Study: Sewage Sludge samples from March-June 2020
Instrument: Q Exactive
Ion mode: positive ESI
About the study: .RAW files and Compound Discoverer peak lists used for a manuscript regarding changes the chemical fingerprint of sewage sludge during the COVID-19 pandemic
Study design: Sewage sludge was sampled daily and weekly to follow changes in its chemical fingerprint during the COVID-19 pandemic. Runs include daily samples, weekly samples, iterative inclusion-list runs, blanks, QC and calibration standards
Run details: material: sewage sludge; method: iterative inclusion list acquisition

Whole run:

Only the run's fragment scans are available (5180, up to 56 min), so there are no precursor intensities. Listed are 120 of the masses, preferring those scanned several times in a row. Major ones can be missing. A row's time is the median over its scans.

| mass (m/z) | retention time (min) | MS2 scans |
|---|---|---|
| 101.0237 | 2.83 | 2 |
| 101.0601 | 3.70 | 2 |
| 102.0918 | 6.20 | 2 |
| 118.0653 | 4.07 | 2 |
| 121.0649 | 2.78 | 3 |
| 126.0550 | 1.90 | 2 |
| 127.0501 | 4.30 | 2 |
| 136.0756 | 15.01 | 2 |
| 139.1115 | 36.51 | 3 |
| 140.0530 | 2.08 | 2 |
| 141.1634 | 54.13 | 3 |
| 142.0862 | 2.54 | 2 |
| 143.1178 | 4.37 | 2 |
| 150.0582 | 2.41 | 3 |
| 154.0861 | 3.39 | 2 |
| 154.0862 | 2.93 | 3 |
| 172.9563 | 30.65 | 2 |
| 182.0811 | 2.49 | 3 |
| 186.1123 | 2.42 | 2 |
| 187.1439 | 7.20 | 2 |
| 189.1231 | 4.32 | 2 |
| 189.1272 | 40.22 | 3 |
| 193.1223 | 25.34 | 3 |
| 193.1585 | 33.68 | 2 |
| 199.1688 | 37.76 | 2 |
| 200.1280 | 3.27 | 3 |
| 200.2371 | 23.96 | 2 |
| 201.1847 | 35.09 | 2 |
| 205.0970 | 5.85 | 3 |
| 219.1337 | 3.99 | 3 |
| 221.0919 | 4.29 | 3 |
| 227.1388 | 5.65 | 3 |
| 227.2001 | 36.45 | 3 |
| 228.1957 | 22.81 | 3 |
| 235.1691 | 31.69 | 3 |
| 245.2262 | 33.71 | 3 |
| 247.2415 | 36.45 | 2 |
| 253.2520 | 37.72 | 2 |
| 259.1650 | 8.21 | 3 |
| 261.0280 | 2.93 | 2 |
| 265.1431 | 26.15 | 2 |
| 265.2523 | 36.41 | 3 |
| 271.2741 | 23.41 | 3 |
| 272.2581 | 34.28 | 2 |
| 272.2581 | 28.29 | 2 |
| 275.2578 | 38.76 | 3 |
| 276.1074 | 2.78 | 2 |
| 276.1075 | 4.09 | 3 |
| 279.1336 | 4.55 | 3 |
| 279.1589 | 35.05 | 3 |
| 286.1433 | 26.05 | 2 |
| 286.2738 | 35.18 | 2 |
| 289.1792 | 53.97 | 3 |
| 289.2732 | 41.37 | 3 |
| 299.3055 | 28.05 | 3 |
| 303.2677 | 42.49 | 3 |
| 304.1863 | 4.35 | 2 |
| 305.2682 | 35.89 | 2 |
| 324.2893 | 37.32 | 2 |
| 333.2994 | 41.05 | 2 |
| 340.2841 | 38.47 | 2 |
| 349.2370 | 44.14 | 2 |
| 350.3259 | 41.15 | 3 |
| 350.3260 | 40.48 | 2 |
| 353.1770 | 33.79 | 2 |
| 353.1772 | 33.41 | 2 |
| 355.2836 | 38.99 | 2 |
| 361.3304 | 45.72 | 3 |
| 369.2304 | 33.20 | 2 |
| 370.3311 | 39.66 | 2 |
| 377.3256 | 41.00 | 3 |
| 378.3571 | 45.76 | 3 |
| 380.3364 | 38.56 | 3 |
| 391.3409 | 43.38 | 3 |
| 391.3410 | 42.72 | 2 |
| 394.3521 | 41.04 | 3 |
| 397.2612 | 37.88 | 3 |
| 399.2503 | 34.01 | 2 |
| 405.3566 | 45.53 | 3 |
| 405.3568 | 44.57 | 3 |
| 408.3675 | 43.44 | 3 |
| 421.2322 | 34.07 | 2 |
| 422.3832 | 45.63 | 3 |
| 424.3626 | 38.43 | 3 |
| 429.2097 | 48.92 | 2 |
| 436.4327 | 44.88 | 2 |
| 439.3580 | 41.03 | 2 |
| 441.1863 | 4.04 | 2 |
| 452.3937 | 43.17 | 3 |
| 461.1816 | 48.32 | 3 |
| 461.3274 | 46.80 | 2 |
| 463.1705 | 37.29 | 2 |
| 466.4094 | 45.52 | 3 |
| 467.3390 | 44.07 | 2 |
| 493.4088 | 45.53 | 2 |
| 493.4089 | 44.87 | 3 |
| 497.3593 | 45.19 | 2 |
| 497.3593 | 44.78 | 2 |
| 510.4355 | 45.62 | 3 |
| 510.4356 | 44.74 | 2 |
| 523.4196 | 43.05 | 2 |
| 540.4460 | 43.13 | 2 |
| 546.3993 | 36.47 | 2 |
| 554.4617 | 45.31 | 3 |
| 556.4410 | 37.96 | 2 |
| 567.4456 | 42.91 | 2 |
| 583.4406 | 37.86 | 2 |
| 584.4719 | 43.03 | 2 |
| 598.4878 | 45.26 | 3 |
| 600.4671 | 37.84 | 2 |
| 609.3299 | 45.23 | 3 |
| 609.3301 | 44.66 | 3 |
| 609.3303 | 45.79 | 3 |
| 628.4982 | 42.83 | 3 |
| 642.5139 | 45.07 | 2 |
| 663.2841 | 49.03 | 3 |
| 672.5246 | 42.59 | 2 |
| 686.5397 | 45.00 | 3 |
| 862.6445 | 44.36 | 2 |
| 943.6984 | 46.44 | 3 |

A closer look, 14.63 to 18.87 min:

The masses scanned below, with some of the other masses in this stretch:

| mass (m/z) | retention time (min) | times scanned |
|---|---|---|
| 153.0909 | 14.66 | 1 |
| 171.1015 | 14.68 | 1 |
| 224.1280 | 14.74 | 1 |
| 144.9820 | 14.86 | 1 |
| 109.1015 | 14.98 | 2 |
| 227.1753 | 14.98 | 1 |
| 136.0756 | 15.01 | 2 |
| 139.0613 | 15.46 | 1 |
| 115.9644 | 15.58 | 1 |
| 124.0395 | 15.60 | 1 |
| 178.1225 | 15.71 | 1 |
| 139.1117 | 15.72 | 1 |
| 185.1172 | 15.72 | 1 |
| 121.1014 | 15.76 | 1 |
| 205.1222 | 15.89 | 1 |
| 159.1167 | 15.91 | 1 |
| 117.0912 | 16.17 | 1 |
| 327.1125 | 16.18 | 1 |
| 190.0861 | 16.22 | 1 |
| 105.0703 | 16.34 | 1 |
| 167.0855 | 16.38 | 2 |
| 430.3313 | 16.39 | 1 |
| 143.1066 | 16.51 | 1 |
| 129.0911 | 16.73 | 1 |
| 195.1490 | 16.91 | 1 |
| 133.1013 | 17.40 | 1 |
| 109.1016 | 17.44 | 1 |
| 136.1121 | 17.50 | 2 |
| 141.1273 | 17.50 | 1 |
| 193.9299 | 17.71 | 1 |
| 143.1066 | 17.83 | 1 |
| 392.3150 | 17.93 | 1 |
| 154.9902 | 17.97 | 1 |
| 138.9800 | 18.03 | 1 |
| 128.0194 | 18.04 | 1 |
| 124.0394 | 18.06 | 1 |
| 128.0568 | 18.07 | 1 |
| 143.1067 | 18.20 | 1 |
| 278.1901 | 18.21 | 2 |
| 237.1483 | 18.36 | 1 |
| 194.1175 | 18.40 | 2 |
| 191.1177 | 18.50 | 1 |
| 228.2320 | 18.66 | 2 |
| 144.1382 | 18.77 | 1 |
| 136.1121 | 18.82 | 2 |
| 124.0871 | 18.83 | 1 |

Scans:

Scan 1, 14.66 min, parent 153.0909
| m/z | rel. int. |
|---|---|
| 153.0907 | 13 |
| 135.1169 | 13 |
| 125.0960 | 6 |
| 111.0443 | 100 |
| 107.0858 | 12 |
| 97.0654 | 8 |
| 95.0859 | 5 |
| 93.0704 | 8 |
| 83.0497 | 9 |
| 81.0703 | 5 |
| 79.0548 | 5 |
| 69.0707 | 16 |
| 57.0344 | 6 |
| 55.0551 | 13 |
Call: Composition C9H13O2+; not identified further. (p = 1.00).
Fragment ions:
55.0551: C4H7+
57.0344: C3H5O+
69.0707: C5H9+
79.0548: C6H7+
81.0703: C6H9+
83.0497: C5H7O+
93.0704: C7H9+
95.0859: C7H11+
97.0654: C6H9O+
107.0858: C8H11+
111.0443: C6H7O2+
125.0960: C8H13O+
153.0907: C9H13O2+ precursor

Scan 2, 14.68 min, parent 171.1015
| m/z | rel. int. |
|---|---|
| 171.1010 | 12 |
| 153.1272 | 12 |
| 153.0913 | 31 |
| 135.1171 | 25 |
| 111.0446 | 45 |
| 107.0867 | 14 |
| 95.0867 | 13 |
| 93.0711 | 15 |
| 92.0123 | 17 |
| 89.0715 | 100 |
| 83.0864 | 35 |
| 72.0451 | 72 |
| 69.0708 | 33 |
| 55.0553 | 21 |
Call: Composition C9H15O3+; not identified further. A better scan would help confirm this.

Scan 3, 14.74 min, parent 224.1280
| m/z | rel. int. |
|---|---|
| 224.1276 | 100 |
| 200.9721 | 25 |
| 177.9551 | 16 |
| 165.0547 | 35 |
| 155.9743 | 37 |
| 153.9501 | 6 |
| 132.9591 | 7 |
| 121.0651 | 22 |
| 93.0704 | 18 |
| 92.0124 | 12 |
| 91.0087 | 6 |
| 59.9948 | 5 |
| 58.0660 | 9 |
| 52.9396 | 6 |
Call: Tentative composition C12H18NO3+.

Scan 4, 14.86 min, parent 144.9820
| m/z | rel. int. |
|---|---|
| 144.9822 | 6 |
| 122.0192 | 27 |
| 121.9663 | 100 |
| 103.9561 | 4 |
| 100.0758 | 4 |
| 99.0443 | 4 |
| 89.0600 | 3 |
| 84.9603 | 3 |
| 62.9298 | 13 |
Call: Reads as inorganic or metal-containing ion. (p = 0.80)

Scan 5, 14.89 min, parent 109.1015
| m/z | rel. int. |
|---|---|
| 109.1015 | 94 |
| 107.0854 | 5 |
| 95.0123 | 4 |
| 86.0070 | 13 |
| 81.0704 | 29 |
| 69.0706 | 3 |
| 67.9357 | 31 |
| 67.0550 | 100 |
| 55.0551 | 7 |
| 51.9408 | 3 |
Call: Composition C8H13+; not identified further. (p = 1.00).
Fragment ions:
55.0551: C4H7+
67.0550: C5H7+
81.0704: C6H9+
109.1015: C8H13+ precursor

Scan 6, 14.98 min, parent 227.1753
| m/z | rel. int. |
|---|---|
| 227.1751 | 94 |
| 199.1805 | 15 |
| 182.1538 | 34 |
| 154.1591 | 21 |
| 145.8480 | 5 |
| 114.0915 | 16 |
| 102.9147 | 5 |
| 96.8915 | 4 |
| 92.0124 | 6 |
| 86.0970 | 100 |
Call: Ion C12H23N2O2+, likely [M+H]+ of C12H22N2O2; structure open. (p = 0.97). Likely class: Carboxylic acids and derivatives.
Ranked candidates for C12H22N2O2 [M+H]+:
0.51 Cyclo(L-leucyl-leucyl), CC(C)CC1NC(=O)C(CC(C)C)NC1=O
0.04 Cyclo-(Leu-Ile), CCC(C)C1N=C(O)C(CC(C)C)N=C1O
0.45 none of these
Fragment ions:
86.0970: C5H12N+
114.0915: C6H12NO+
154.1591: C10H20N+
182.1538: C11H20NO+
199.1805: C11H23N2O+
227.1751: C12H23N2O2+ precursor

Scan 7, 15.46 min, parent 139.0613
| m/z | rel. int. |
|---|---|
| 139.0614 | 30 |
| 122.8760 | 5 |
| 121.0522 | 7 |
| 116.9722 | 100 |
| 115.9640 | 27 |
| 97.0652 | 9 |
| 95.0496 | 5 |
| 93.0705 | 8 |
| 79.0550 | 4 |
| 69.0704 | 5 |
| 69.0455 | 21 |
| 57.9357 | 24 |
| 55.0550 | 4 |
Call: Fragments with one fitting formula: 97.0652 C6H9O+, 95.0496 C6H7O+. No confident formula. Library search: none.

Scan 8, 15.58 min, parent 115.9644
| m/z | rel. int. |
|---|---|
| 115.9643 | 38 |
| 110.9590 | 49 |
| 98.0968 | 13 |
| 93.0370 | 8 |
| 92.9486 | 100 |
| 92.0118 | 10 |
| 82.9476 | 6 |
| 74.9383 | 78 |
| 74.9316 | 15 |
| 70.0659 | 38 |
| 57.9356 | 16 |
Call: Reads as inorganic or metal-containing ion. (p = 0.80)

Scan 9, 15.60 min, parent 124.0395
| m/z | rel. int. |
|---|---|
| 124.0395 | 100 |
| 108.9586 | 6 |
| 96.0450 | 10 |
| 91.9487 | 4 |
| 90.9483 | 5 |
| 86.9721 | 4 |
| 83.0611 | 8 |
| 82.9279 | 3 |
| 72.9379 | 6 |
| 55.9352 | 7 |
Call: Ion C6H6NO2+, likely [M+H]+ of C6H5NO2; structure open.

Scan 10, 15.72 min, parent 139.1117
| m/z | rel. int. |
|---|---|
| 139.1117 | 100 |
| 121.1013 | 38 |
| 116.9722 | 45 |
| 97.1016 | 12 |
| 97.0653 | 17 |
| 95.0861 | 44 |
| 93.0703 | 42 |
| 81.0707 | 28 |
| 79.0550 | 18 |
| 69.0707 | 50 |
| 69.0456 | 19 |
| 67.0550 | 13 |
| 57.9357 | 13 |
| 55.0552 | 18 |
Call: Composition C9H15O+; not identified further. (p = 1.00).
Ranked candidates:
0.09 Trans,cis-2,6-Nonadienal, CCC=CCCC=CC=O as [M+H]+
0.05 4-Hydroxynonenal, CCCCCC(O)C=CC=O as [M+H-H2O]+
0.03 2-prop-2-enylcyclohexan-1-one, C=CCC1CCCCC1=O as [M+H]+
0.83 none of these
Fragment ions:
55.0552: C4H7+
67.0550: C5H7+
69.0707: C5H9+
79.0550: C6H7+
81.0707: C6H9+
93.0703: C7H9+
95.0861: C7H11+
97.0653: C6H9O+
97.1016: C7H13+
121.1013: C9H13+
139.1117: C9H15O+ precursor

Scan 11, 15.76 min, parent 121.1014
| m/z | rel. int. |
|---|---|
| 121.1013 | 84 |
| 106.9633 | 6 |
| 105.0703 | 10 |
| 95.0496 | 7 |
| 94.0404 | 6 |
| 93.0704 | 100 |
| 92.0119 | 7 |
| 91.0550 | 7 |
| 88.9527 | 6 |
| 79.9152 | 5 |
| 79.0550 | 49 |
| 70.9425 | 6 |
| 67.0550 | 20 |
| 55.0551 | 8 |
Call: Composition C9H13+; not identified further. (p = 1.00).
Fragment ions:
55.0551: C4H7+
67.0550: C5H7+
79.0550: C6H7+
91.0550: C7H7+
93.0704: C7H9+
105.0703: C8H9+
121.1013: C9H13+ precursor

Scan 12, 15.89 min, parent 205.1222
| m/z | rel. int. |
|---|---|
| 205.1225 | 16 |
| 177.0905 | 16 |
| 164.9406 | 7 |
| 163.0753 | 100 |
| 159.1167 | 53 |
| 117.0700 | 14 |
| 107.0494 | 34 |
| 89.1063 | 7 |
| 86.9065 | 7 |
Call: 2-Hydroxyibuprofen, CC(C(=O)O)c1ccc(CC(C)(C)O)cc1; C13H18O3, [M+H-H2O]+. No standard was run. (p = 0.92). Likely class: Phenylpropanoic acids.
Ranked candidates for C13H18O3 [M+H-H2O]+:
0.92 2-Hydroxyibuprofen, CC(C(=O)O)c1ccc(CC(C)(C)O)cc1
0.03 1-Hydroxyibuprofen, CC(C(=O)O)c1ccc(C(O)C(C)C)cc1
0.05 none of these
Fragment ions:
107.0494: C7H7O+
117.0700: C9H9+
159.1167: C12H15+
163.0753: C10H11O2+
205.1225: C13H17O2+ precursor

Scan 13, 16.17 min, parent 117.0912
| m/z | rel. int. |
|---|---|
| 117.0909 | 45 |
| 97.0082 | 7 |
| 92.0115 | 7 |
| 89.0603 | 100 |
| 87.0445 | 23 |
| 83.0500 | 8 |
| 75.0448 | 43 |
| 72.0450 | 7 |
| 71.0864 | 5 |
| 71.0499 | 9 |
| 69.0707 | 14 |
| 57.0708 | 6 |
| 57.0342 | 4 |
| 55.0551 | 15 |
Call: Ion C6H13O2+, likely [M+H]+ of C6H12O2; structure open. (p = 0.99). Likely class: Fatty Acyls.
Ranked candidates for C6H12O2 [M+H]+:
0.57 hexanoate, CCCCCC(=O)O
0.10 4-Methylvaleric acid, CC(C)CCC(=O)O
0.05 2-Methylvaleric Acid, CCCC(C)C(=O)O
0.04 CCC(C)CC(=O)O
0.24 none of these
Fragment ions:
55.0551: C4H7+
57.0708: C4H9+
69.0707: C5H9+
71.0499: C4H7O+
71.0864: C5H11+
75.0448: C3H7O2+
83.0500: C5H7O+
87.0445: C4H7O2+
89.0603: C4H9O2+
117.0909: C6H13O2+ precursor

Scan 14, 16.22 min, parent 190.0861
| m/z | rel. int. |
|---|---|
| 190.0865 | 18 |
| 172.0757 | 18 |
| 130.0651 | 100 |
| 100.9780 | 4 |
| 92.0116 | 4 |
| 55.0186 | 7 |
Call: Ion C11H12NO2+, likely [M+H]+ of C11H11NO2; structure open. (p = 0.98). Likely class: Indoles and derivatives.
Ranked candidates for C11H11NO2 [M+H]+:
0.44 Indole-3-propionic acid, O=C(O)CCc1c[nH]c2ccccc12
0.56 none of these
Fragment ions:
55.0186: C3H3O+
130.0651: C9H8N+
172.0757: C11H10NO+
190.0865: C11H12NO2+ precursor

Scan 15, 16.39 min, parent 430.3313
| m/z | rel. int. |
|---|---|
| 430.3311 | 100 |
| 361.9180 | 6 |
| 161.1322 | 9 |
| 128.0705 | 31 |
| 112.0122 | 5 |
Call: Composition C27H44NO3+; not identified further. (p = 0.95).
Fragment ions:
128.0705: C6H10NO2+
161.1322: C12H17+
430.3311: C27H44NO3+ precursor

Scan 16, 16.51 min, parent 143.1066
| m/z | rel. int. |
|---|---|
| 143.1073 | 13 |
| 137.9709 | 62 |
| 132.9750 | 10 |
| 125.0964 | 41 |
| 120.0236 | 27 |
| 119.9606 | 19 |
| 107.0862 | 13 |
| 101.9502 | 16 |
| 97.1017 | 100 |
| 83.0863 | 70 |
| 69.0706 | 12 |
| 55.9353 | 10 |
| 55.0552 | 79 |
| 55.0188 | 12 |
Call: Tentatively gamma-Octanolactone, CCCCC1CCC(=O)O1 (C8H14O2, [M+H]+). (p = 0.50). Likely class: Lactones.
Ranked candidates for C8H14O2 [M+H]+:
0.50 gamma-Octanolactone, CCCCC1CCC(=O)O1
0.17 CCCC1CCCC(=O)O1
0.33 none of these
Fragment ions:
55.0188: C3H3O+
55.0552: C4H7+
69.0706: C5H9+
83.0863: C6H11+
97.1017: C7H13+
107.0862: C8H11+
125.0964: C8H13O+
143.1073: C8H15O2+ precursor

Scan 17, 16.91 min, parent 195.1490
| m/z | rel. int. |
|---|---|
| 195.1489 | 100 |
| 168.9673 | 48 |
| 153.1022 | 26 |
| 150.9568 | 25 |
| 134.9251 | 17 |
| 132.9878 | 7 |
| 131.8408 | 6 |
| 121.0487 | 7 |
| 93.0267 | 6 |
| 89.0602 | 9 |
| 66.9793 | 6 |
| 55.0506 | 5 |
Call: Neutral losses: C3H6 to 153.1022. No confident formula. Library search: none.

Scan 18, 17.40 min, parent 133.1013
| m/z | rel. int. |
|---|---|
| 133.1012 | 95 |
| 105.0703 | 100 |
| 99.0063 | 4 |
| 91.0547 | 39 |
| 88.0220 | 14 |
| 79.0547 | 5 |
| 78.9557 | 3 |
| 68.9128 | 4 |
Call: Composition C10H13+; not identified further. (p = 1.00).
Fragment ions:
79.0547: C6H7+
91.0547: C7H7+
105.0703: C8H9+
133.1012: C10H13+ precursor

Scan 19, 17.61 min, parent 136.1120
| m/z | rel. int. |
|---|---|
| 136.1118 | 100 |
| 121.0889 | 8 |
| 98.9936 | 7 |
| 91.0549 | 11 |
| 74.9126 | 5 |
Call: Composition C9H14N+; not identified further. (p = 1.00).
Fragment ions:
91.0549: C7H7+
121.0889: C8H11N+•
136.1118: C9H14N+ precursor

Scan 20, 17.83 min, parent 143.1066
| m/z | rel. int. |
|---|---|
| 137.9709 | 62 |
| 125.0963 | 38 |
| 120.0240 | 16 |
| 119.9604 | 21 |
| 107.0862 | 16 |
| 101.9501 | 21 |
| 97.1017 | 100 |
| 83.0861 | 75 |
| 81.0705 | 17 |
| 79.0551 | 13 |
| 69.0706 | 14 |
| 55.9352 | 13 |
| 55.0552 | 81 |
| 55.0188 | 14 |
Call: Tentatively gamma-Octanolactone, CCCCC1CCC(=O)O1 (C8H14O2, [M+H]+). (p = 0.51). Likely class: Lactones.
Ranked candidates for C8H14O2 [M+H]+:
0.51 gamma-Octanolactone, CCCCC1CCC(=O)O1
0.17 CCCC1CCCC(=O)O1
0.32 none of these
Fragment ions:
55.0188: C3H3O+
55.0552: C4H7+
69.0706: C5H9+
79.0551: C6H7+
81.0705: C6H9+
83.0861: C6H11+
97.1017: C7H13+
107.0862: C8H11+
125.0963: C8H13O+

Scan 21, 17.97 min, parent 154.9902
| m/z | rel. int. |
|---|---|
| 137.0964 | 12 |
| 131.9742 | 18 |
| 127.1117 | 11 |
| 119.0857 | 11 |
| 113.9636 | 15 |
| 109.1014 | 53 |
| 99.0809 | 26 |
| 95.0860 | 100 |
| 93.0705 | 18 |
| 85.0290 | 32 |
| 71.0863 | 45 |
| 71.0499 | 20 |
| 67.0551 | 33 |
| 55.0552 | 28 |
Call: Reads as inorganic or metal-containing ion. A better scan would help confirm this. (p = 0.78)

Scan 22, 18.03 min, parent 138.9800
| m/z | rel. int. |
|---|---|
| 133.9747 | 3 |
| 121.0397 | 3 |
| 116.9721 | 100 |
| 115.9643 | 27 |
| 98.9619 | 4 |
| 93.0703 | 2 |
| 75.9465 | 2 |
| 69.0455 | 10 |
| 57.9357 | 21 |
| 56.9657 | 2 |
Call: Reads as inorganic or metal-containing ion. (p = 0.80)

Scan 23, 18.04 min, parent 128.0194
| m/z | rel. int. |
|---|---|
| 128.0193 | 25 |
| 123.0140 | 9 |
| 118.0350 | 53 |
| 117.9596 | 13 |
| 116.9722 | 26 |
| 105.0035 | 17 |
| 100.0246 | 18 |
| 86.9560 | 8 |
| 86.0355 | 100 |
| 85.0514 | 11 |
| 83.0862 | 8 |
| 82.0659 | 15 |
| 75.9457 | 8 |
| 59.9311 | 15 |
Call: Neutral losses: CO to 100.0246. No confident formula. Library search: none.

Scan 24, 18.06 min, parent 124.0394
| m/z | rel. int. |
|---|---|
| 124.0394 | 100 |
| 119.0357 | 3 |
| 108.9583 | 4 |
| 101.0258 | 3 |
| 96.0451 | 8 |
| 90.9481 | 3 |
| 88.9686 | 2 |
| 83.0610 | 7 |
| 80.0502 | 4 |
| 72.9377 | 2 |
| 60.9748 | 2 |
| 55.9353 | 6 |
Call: Ion C6H6NO2+, likely [M+H]+ of C6H5NO2; structure open.

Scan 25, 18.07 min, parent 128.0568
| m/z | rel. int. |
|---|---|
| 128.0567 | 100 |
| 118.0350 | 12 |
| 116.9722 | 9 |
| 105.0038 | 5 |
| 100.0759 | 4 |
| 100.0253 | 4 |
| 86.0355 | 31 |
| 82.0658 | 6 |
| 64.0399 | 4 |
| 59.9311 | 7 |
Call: [M+H]+ of C3H5N5O; a weak lead is Ammeline, Nc1nc(N)nc(O)n1 or something close to it.

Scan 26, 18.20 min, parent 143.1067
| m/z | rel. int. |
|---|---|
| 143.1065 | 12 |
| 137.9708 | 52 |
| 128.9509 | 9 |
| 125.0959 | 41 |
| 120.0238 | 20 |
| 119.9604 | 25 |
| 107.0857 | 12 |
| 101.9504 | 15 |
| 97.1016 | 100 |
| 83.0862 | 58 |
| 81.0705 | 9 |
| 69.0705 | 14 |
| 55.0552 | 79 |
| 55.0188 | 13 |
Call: Tentatively gamma-Octanolactone, CCCCC1CCC(=O)O1 (C8H14O2, [M+H]+). (p = 0.51). Likely class: Lactones.
Ranked candidates for C8H14O2 [M+H]+:
0.51 gamma-Octanolactone, CCCCC1CCC(=O)O1
0.17 CCCC1CCCC(=O)O1
0.32 none of these
Fragment ions:
55.0188: C3H3O+
55.0552: C4H7+
69.0705: C5H9+
81.0705: C6H9+
83.0862: C6H11+
97.1016: C7H13+
107.0857: C8H11+
125.0959: C8H13O+
143.1065: C8H15O2+ precursor

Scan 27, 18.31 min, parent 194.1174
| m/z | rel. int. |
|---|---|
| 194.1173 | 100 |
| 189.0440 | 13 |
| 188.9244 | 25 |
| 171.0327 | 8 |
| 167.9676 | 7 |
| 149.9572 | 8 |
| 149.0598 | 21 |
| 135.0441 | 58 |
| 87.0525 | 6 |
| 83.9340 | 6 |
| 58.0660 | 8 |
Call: Composition C11H16NO2+; not identified further. (p = 0.99).
Ranked candidates for C11H15NO2 [M+H]+:
0.41 3,4-Methylenedioxy-N-methylamphetamine (MDMA), CNC(C)Cc1ccc2c(c1)OCO2
0.07 1,3-Benzodioxolylbutanamine, CCC(N)Cc1ccc2c(c1)OCO2
0.06 Lobivine, CN(C)CCc1ccc2c(c1)OCO2
0.04 3,4-Methylenedioxyphentermine, CC(C)(N)Cc1ccc2c(c1)OCO2
0.42 none of these
Fragment ions:
58.0660: C3H8N+
135.0441: C8H7O2+
149.0598: C9H9O2+
194.1173: C11H16NO2+ precursor

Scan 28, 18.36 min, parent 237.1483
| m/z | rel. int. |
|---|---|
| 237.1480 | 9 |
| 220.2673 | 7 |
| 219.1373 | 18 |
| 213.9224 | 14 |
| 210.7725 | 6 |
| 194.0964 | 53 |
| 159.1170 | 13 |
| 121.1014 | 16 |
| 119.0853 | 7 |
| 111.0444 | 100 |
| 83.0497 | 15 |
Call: Composition C14H21O3+; not identified further. (p = 0.98).
Ranked candidates for C14H20O3 [M+H]+:
0.07 CC(=O)CCCC(C)=CC1CC(C)=CC(=O)O1
0.06 (4-hydroxyphenyl) octanoate, CCCCCCCC(=O)Oc1ccc(O)cc1
0.87 none of these
Fragment ions:
83.0497: C5H7O+
111.0444: C6H7O2+
119.0853: C9H11+
121.1014: C9H13+
159.1170: C12H15+
237.1480: C14H21O3+ precursor

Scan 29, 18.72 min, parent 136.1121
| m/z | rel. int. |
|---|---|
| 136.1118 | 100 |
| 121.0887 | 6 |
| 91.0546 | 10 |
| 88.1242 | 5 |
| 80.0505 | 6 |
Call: Composition C9H14N+; not identified further. (p = 1.00).
Fragment ions:
80.0505: C5H6N+
91.0546: C7H7+
121.0887: C8H11N+•
136.1118: C9H14N+ precursor

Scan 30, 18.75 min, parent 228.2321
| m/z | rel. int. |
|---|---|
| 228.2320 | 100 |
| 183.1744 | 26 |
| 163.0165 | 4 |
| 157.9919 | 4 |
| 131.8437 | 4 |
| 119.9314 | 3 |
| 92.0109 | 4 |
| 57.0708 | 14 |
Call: Composition C14H30NO+; not identified further. (p = 0.99).
Fragment ions:
57.0708: C4H9+
183.1744: C12H23O+
228.2320: C14H30NO+ precursor

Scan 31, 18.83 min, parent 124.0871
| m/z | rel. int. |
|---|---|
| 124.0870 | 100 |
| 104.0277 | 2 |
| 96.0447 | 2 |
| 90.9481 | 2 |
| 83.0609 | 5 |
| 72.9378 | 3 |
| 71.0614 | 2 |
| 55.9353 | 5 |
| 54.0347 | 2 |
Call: Tentative composition C6H10N3+.

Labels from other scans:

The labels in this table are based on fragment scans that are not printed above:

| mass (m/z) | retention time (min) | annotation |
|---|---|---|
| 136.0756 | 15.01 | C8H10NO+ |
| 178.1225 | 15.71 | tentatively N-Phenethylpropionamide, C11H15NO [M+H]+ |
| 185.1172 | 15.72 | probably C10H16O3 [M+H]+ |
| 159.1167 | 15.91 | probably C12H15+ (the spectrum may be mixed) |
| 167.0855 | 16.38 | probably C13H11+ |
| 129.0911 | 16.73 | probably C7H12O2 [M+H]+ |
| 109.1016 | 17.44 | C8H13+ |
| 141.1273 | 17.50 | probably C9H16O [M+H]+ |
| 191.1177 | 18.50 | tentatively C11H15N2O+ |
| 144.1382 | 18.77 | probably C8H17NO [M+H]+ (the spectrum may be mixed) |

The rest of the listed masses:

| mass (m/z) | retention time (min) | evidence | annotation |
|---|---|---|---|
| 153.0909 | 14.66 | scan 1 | C9H13O2+ |
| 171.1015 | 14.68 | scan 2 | probably C9H15O3+ |
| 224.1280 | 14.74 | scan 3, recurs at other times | tentatively C12H18NO3+ (perhaps background, or a peak's tail) |
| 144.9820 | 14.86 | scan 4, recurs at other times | probably an inorganic or metal-containing ion (perhaps background, or a peak's tail) |
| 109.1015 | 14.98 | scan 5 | C8H13+ |
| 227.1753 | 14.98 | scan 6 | probably C12H22N2O2 [M+H]+ |
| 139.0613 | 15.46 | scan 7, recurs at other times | no label (perhaps background, or a peak's tail) |
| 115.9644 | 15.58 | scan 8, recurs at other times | probably an inorganic or metal-containing ion (perhaps background, or a peak's tail) |
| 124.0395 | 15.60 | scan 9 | probably C6H5NO2 [M+H]+ |
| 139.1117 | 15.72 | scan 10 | C9H15O+ |
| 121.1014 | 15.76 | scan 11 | C9H13+ |
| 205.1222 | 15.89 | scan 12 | 2-Hydroxyibuprofen, C13H18O3 [M+H-H2O]+ |
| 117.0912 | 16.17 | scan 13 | probably C6H12O2 [M+H]+ |
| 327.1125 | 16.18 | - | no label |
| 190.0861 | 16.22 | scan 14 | probably C11H11NO2 [M+H]+ |
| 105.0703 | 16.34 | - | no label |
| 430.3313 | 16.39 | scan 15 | C27H44NO3+ |
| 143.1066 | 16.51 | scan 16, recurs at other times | tentatively gamma-Octanolactone, C8H14O2 [M+H]+ (perhaps background, or a peak's tail) |
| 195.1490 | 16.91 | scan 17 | no label |
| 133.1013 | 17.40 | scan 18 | C10H13+ |
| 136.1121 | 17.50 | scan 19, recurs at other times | C9H14N+ (perhaps background, or a peak's tail) |
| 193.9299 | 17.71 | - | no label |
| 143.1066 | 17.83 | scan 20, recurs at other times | tentatively gamma-Octanolactone, C8H14O2 [M+H]+ (perhaps background, or a peak's tail) |
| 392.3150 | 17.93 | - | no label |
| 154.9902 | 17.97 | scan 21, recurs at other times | probably an inorganic or metal-containing ion (perhaps background, or a peak's tail) |
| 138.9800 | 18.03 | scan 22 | probably an inorganic or metal-containing ion |
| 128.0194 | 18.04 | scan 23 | no label |
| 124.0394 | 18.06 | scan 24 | probably C6H5NO2 [M+H]+ |
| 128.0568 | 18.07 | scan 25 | tentatively Ammeline or an isomer, C3H5N5O [M+H]+ |
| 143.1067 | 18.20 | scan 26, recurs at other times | tentatively gamma-Octanolactone, C8H14O2 [M+H]+ (perhaps background, or a peak's tail) |
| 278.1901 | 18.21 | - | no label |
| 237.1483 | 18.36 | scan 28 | C14H21O3+ |
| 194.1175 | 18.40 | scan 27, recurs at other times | C11H16NO2+ (perhaps background, or a peak's tail) |
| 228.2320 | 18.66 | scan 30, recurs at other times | C14H30NO+ (perhaps background, or a peak's tail) |
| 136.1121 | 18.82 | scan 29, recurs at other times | C9H14N+ (perhaps background, or a peak's tail) |
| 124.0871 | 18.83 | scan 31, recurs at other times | tentatively C6H10N3+ (perhaps background, or a peak's tail) |